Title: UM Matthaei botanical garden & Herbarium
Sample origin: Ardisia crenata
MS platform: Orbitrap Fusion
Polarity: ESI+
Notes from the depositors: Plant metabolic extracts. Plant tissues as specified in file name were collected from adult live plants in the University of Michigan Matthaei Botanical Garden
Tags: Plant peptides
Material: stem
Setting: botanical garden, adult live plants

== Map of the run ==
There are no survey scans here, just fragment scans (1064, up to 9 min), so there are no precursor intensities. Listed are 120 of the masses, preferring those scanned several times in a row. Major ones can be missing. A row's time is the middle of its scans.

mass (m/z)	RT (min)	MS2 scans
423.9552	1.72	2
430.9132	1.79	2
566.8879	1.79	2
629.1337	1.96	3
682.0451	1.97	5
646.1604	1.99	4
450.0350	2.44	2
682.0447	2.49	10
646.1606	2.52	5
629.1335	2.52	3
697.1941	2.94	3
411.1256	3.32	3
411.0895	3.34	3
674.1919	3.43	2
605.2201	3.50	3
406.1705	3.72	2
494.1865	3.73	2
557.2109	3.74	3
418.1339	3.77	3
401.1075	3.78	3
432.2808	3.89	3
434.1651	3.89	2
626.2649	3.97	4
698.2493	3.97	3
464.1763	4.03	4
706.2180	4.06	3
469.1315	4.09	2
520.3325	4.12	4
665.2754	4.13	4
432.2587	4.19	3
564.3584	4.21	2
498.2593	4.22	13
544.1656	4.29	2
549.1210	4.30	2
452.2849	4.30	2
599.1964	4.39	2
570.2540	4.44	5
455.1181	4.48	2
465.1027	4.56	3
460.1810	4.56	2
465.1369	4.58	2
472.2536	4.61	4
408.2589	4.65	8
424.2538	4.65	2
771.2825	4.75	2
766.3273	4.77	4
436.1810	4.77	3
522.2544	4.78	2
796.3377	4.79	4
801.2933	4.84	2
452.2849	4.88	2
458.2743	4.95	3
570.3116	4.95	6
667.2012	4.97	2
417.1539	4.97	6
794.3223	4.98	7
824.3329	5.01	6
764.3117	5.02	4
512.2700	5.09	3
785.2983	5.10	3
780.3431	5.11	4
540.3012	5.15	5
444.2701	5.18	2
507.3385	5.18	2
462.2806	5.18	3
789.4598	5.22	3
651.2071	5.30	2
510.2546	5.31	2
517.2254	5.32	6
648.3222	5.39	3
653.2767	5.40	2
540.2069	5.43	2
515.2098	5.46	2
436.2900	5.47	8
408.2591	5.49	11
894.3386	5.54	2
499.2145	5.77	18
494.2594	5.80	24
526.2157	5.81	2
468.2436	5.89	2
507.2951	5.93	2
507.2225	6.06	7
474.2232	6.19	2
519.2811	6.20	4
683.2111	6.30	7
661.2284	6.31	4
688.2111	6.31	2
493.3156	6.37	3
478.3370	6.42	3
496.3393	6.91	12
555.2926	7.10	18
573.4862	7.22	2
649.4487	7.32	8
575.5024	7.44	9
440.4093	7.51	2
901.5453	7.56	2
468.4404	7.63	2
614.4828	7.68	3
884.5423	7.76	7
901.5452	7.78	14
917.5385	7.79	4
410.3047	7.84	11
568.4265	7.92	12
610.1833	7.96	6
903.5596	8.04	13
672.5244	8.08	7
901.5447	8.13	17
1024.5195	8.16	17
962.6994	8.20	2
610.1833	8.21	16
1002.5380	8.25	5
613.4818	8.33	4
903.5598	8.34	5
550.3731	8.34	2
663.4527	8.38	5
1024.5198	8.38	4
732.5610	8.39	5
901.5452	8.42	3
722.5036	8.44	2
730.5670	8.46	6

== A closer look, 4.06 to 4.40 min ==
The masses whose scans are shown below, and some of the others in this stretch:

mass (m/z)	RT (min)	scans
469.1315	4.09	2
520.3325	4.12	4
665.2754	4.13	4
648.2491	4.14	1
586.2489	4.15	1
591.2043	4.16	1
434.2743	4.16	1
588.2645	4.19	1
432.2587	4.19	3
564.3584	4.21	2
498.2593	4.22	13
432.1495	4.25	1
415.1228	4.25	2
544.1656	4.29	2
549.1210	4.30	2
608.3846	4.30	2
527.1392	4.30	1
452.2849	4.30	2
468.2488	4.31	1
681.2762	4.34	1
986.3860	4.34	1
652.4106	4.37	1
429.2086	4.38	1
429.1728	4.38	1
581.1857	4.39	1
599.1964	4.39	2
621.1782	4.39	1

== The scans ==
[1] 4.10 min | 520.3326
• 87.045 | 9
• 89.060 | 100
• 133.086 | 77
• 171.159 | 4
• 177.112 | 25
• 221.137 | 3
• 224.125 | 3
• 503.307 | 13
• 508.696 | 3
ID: [M+NH4]+, C22H46O12, OCCOCCOCCOCCOCCOCCOCCOCCOCCOCCOCCO, undecaethylene glycol [level 2].
Assigned peaks: m/z 87.045 C4H7O2+; m/z 89.060 C4H9O2+ from *CCOCCO; m/z 133.086 C6H13O3+ from *CCOCCOCCO; m/z 177.112 C8H17O4+ from *CCOCCOCCOCCO; m/z 503.307 C22H47O12+ loss of NH3

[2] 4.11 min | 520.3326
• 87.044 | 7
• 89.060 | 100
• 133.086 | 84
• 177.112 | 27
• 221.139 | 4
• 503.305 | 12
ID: Putatively undecaethylene glycol (C22H46O12, [M+NH4]+): O(CCOCCOCCO)CCOCCOCCOCCOCCOCCOCCOCCO.
Assigned peaks: m/z 87.044 C4H7O2+; m/z 89.060 C4H9O2+ from *CCOCCO; m/z 133.086 C6H13O3+ from *CCOCCOCCO; m/z 177.112 C8H17O4+ from *CCOCCOCCOCCO; m/z 221.139 C10H21O5+ from *CCOCCOCCOCCOCCO; m/z 503.305 C22H47O12+ loss of NH3

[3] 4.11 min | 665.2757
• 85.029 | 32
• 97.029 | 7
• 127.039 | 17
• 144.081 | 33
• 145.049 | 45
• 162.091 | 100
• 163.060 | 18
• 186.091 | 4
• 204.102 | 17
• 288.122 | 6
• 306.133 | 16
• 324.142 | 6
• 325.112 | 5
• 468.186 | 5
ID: C28H45N2O16+; most likely C28H41NO16 as [M+NH4]+. No structure assigned. (p = 0.99).
Assigned peaks: m/z 85.029 C4H5O2+; m/z 97.029 C5H5O2+; m/z 127.039 C6H7O3+; m/z 144.081 C10H10N+; m/z 145.049 C6H9O4+; m/z 162.091 C10H12NO+; m/z 163.060 C6H11O5+; m/z 186.091 C12H12NO+; m/z 204.102 C12H14NO2+; m/z 306.133 C16H20NO5+; m/z 325.112 C12H21O10+; m/z 468.186 C22H30NO10+

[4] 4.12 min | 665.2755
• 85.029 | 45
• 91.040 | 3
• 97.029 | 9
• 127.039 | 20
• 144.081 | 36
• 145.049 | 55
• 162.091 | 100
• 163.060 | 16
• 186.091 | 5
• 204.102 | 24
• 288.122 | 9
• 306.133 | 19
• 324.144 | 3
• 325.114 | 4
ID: C28H45N2O16+; most likely C28H41NO16 as [M+NH4]+. No structure assigned. (p = 0.99). Class: Organooxygen compounds.
Assigned peaks: m/z 85.029 C4H5O2+; m/z 97.029 C5H5O2+; m/z 127.039 C6H7O3+; m/z 144.081 C10H10N+; m/z 145.049 C6H9O4+; m/z 162.091 C10H12NO+; m/z 163.060 C6H11O5+; m/z 186.091 C12H12NO+; m/z 204.102 C12H14NO2+; m/z 306.133 C16H20NO5+; m/z 325.114 C12H21O10+

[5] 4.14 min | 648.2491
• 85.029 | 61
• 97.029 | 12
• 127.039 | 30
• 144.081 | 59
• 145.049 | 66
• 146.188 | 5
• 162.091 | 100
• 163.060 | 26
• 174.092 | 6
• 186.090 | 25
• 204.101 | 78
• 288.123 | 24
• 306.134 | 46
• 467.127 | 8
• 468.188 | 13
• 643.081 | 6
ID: Comes out with scan 3, and the two masses fit one molecule, C28H41NO16, as [M+NH4]+ there and [M+H]+ here. That would make the ion C28H42NO16+.
Assigned peaks: m/z 85.029 C4H5O2+; m/z 97.029 C5H5O2+; m/z 127.039 C6H7O3+; m/z 144.081 C10H10N+; m/z 145.049 C6H9O4+; m/z 162.091 C10H12NO+; m/z 163.060 C6H11O5+; m/z 174.092 C11H12NO+; m/z 204.101 C12H14NO2+; m/z 288.123 C16H18NO4+; m/z 306.134 C16H20NO5+; m/z 468.188 C22H30NO10+

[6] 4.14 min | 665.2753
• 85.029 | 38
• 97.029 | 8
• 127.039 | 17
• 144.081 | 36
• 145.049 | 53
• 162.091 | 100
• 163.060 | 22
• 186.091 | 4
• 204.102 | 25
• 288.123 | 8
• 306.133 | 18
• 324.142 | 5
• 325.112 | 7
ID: C28H45N2O16+; most likely C28H41NO16 as [M+NH4]+. No structure assigned. (p = 0.99).
Assigned peaks: m/z 85.029 C4H5O2+; m/z 97.029 C5H5O2+; m/z 127.039 C6H7O3+; m/z 144.081 C10H10N+; m/z 145.049 C6H9O4+; m/z 162.091 C10H12NO+; m/z 163.060 C6H11O5+; m/z 204.102 C12H14NO2+; m/z 288.123 C16H18NO4+; m/z 306.133 C16H20NO5+; m/z 325.112 C12H21O10+

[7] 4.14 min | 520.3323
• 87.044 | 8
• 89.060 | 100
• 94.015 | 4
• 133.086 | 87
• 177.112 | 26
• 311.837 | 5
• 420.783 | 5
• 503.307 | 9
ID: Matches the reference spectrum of undecaethylene glycol. Formula C22H46O12, ion [M+NH4]+, structure C(COCCOCCO)OCCOCCOCCOCCOCCOCCOCCOCCO.
Assigned peaks: m/z 87.044 C4H7O2+; m/z 89.060 C4H9O2+ from *CCOCCO; m/z 133.086 C6H13O3+ from *CCOCCOCCO; m/z 177.112 C8H17O4+ from *CCOCCOCCOCCO; m/z 503.307 C22H47O12+ loss of NH3

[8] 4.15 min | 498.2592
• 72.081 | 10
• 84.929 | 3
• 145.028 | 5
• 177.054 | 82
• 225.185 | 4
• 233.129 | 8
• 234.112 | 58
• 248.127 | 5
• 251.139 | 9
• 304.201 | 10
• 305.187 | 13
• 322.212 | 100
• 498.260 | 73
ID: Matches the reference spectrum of Di-feruloyl-spermidine. Formula C27H35N3O6, ion [M+H]+, structure COc1cc(C=CC(=O)NCCCCNCCCNC(=O)C=Cc2ccc(O)c(OC)c2)ccc1O.
Assigned peaks: m/z 145.028 C9H5O2+; m/z 177.054 C10H9O3+ feruloyl acylium; m/z 234.112 C13H16NO3+ from *CCCNC(=O)C=Cc1ccc(O)c(OC)c1; m/z 305.187 C17H25N2O3+; m/z 322.212 C17H28N3O3+; m/z 498.260 C27H36N3O6+ (precursor)

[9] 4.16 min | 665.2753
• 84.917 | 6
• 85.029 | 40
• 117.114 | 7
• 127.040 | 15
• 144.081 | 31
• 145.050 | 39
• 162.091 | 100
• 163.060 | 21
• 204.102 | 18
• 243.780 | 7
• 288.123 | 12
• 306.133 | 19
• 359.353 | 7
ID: C28H45N2O16+; most likely C28H41NO16 as [M+NH4]+. No structure assigned. (p = 0.98).
Assigned peaks: m/z 85.029 C4H5O2+; m/z 127.040 C6H7O3+; m/z 144.081 C10H10N+; m/z 145.050 C6H9O4+; m/z 162.091 C10H12NO+; m/z 163.060 C6H11O5+; m/z 204.102 C12H14NO2+; m/z 288.123 C16H18NO4+; m/z 306.133 C16H20NO5+

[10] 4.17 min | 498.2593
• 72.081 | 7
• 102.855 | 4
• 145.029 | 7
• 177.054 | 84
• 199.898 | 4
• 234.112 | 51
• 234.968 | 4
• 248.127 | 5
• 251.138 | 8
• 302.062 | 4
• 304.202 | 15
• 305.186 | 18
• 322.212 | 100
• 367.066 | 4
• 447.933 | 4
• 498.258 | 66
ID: C27H35N3O6, [M+H]+: Di-feruloyl-spermidine or an isomer (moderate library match). COc1cc(C=CC(=O)NCCCCNCCCNC(=O)C=Cc2ccc(O)c(OC)c2)ccc1O.
Assigned peaks: m/z 145.029 C9H5O2+; m/z 177.054 C10H9O3+; m/z 234.112 C13H16NO3+; m/z 305.186 C17H25N2O3+; m/z 322.212 C17H28N3O3+; m/z 498.258 C27H36N3O6+ (precursor)

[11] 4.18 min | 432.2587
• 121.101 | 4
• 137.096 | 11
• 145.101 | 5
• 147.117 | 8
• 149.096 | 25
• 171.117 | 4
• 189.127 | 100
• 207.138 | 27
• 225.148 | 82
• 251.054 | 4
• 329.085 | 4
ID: Composition C21H38NO8+; not identified further. (p = 0.96).
Assigned peaks: m/z 137.096 C9H13O+; m/z 145.101 C11H13+; m/z 147.117 C11H15+; m/z 149.096 C10H13O+; m/z 171.117 C13H15+; m/z 189.127 C13H17O+; m/z 207.138 C13H19O2+; m/z 225.148 C13H21O3+

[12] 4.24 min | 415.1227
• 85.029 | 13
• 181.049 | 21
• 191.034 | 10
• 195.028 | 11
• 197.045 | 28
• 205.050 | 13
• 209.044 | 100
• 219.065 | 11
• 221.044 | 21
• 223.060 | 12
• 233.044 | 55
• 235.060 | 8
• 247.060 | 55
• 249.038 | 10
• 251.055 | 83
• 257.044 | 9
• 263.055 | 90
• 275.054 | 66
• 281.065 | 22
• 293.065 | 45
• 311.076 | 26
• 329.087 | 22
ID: C18H23O11+; most likely C18H22O11 as [M+H]+. No structure assigned. (p = 0.96).
Assigned peaks: m/z 85.029 C4H5O2+; m/z 181.049 C9H9O4+; m/z 191.034 C10H7O4+; m/z 197.045 C9H9O5+; m/z 205.050 C11H9O4+; m/z 209.044 C10H9O5+; m/z 219.065 C12H11O4+; m/z 221.044 C11H9O5+; m/z 223.060 C11H11O5+; m/z 233.044 C12H9O5+; m/z 235.060 C12H11O5+; m/z 247.060 C13H11O5+; m/z 251.055 C12H11O6+; m/z 263.055 C13H11O6+; m/z 281.065 C13H13O7+; m/z 293.065 C14H13O7+; m/z 311.076 C14H15O8+; m/z 329.087 C14H17O9+ loss of C4H6O2
Structure candidates for C18H22O11 [M+H]+, most likely first: COc1c(O)cc2c(c1O)C1OC(COC(=O)CC(C)O)C(O)C(O)C1OC2=O (in silico), p=0.07; COc1c(O)cc2c(c1O)C1OC(COC(=O)C(C)CO)C(O)C(O)C1OC2=O (in silico), p=0.06; other, p=0.87

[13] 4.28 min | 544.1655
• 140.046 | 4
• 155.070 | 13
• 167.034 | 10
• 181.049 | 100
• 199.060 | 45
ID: Composition C23H30NO14+; not identified further. (p = 1.00).
Assigned peaks: m/z 155.070 C8H11O3+; m/z 167.034 C8H7O4+; m/z 181.049 C9H9O4+; m/z 199.060 C9H11O5+

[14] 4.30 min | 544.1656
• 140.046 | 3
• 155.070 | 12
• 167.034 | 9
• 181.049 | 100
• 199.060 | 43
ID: Composition C23H30NO14+; not identified further. (p = 1.00).
Assigned peaks: m/z 155.070 C8H11O3+; m/z 167.034 C8H7O4+; m/z 181.049 C9H9O4+; m/z 199.060 C9H11O5+

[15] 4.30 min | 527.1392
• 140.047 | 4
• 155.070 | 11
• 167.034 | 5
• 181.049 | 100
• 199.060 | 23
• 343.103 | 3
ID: C23H27O14+; most likely C23H26O14 as [M+H]+. No structure assigned. (p = 0.99). Class: Tannins.
Assigned peaks: m/z 155.070 C8H11O3+; m/z 167.034 C8H7O4+; m/z 181.049 C9H9O4+; m/z 199.060 C9H11O5+

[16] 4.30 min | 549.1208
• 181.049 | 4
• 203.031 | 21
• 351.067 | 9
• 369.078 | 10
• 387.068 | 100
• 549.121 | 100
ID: Appears at about the same time as scan 15, and together they fit one molecule, C23H26O14, as [M+H]+ there and [M+Na]+ here. The ion is then C23H26NaO14+.
Assigned peaks: m/z 203.031 C9H8NaO4+; m/z 387.068 C17H16NaO9+; m/z 549.121 C23H26NaO14+ (precursor)
Structure candidates for C23H26O14 [M+Na]+, most likely first: COc1cc(C(=O)Oc2cc(O)cc(O)c2CC(=O)OC2OC(CO)C(O)C(O)C2O)cc(OC)c1O (in silico), p=0.14; COc1cc(C(=O)Oc2cc(OC3OC(CO)C(O)C(O)C3O)cc(O)c2CC(=O)O)cc(OC)c1O (in silico), p=0.07; other, p=0.79

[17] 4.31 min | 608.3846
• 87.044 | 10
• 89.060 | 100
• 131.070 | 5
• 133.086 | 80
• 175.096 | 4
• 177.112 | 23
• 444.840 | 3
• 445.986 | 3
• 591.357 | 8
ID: Level 3: C26H54O14 | [M+NH4]+ | HO-PEG13-OH or isomer | OCCOCCOCCOCCOCCOCCOCCOCCOCCOCCOCCOCCOCCO.
Assigned peaks: m/z 87.044 C4H7O2+; m/z 89.060 C4H9O2+; m/z 133.086 C6H13O3+; m/z 177.112 C8H17O4+

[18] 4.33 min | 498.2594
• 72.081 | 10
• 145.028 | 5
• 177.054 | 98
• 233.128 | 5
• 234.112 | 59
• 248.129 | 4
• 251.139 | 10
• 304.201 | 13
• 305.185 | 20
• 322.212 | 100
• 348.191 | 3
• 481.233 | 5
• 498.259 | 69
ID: Di-feruloyl-spermidine, C27H35N3O6, [M+H]+, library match (level 2). SMILES C(CCNC(=O)C=Cc1ccc(O)c(OC)c1)CNCCCNC(=O)C=Cc1ccc(O)c(OC)c1.
Assigned peaks: m/z 145.028 C9H5O2+; m/z 177.054 C10H9O3+ feruloyl acylium; m/z 234.112 C13H16NO3+ from *CCCNC(=O)C=Cc1ccc(O)c(OC)c1; m/z 305.185 C17H25N2O3+; m/z 322.212 C17H28N3O3+; m/z 498.259 C27H36N3O6+ (precursor)

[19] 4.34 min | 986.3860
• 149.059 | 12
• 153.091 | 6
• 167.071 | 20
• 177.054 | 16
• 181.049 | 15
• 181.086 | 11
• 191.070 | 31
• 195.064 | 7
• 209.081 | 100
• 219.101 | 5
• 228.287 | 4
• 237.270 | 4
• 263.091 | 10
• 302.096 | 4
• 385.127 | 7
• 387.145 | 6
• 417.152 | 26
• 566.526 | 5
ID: Composition C45H64NO23+; not identified further. (p = 0.96).
Assigned peaks: m/z 149.059 C9H9O2+; m/z 153.091 C9H13O2+; m/z 167.071 C9H11O3+; m/z 177.054 C10H9O3+; m/z 181.049 C9H9O4+; m/z 181.086 C10H13O3+; m/z 191.070 C11H11O3+; m/z 195.064 C10H11O4+; m/z 209.081 C11H13O4+; m/z 219.101 C13H15O3+; m/z 263.091 C14H15O5+; m/z 302.096 C23H12N+; m/z 417.152 C32H19N+•

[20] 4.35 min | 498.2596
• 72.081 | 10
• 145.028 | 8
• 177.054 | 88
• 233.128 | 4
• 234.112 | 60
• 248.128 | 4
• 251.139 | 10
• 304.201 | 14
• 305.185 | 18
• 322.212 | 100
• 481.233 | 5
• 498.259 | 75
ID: C27H35N3O6, seen as [M+H]+. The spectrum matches Di-feruloyl-spermidine, COc1cc(C=CC(=O)NCCCCNCCCNC(=O)C=Cc2ccc(O)c(OC)c2)ccc1O (MSI level 2).
Assigned peaks: m/z 145.028 C9H5O2+; m/z 177.054 C10H9O3+ feruloyl acylium; m/z 234.112 C13H16NO3+ from *CCCNC(=O)C=Cc1ccc(O)c(OC)c1; m/z 305.185 C17H25N2O3+; m/z 322.212 C17H28N3O3+; m/z 498.259 C27H36N3O6+ (precursor)

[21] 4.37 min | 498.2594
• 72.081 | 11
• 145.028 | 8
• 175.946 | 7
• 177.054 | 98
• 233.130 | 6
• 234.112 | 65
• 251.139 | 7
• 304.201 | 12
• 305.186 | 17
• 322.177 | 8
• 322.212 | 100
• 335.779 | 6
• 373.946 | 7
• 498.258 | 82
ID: Tentative: Di-feruloyl-spermidine (C27H35N3O6, [M+H]+), COc1cc(C=CC(=O)NCCCCNCCCNC(=O)C=Cc2ccc(O)c(OC)c2)ccc1O, or a close isomer.
Assigned peaks: m/z 145.028 C9H5O2+; m/z 177.054 C10H9O3+; m/z 234.112 C13H16NO3+; m/z 305.186 C17H25N2O3+; m/z 322.212 C17H28N3O3+; m/z 498.258 C27H36N3O6+ (precursor)

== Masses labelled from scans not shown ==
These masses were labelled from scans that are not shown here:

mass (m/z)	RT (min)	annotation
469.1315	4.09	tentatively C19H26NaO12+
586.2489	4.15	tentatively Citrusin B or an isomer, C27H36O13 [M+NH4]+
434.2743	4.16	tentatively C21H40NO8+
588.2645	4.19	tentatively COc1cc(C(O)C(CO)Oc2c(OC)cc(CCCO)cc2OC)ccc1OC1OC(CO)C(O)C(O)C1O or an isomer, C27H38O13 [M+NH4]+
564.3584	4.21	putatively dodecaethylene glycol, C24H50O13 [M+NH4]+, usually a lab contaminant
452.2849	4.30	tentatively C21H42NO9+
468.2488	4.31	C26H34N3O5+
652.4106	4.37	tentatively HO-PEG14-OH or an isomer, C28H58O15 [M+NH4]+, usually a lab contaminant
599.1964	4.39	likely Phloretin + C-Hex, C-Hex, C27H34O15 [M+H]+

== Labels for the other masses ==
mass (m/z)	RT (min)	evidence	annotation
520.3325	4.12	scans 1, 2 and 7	putatively undecaethylene glycol, C22H46O12 [M+NH4]+, usually a lab contaminant
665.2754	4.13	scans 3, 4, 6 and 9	probably C28H41NO16 [M+NH4]+
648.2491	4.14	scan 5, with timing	probably [M+H]+ of the molecule that gives 665.2754 (C28H41NO16)
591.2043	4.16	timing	probably [M+Na]+ of the molecule that gives 586.2489 (tentatively Citrusin B or an isomer)
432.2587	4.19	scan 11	C21H38NO8+
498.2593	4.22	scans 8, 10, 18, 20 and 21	putatively Di-feruloyl-spermidine, C27H35N3O6 [M+H]+
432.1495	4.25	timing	probably [M+NH4]+ of the molecule that gives 415.1228 (C18H22O11)
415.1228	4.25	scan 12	probably C18H22O11 [M+H]+
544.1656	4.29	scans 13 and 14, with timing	probably [M+NH4]+ of the molecule that gives 527.1392 (C23H26O14)
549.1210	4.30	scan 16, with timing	probably [M+Na]+ of the molecule that gives 527.1392 (C23H26O14)
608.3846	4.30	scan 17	tentatively HO-PEG13-OH or an isomer, C26H54O14 [M+NH4]+, usually a lab contaminant
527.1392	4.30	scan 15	probably C23H26O14 [M+H]+
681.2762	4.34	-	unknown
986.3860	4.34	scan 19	C45H64NO23+
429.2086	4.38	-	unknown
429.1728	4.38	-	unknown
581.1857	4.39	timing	probably [M+H-H2O]+ of the molecule that gives 599.1964 (likely Phloretin + C-Hex, C-Hex)
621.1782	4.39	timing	probably [M+Na]+ of the molecule that gives 599.1964 (likely Phloretin + C-Hex, C-Hex)

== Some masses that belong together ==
- At 4.13 min, 2 masses probably come from one molecule, C28H41NO16: 665.2754 [M+NH4]+ and 648.2491 [M+H]+.
- At 4.15 min, 2 masses probably come from one molecule, tentatively Citrusin B or an isomer (C27H36O13): 586.2489 [M+NH4]+ and 591.2043 [M+Na]+.
- At 4.25 min, 2 masses probably come from one molecule, C18H22O11: 415.1228 [M+H]+ and 432.1495 [M+NH4]+.
- At 4.30 min, 3 masses probably come from one molecule, C23H26O14: 527.1392 [M+H]+, 549.1210 [M+Na]+ and 544.1656 [M+NH4]+.
- At 4.39 min, 3 masses probably come from one molecule, likely Phloretin + C-Hex, C-Hex (C27H34O15): 599.1964 [M+H]+, 621.1782 [M+Na]+ and 581.1857 [M+H-H2O]+.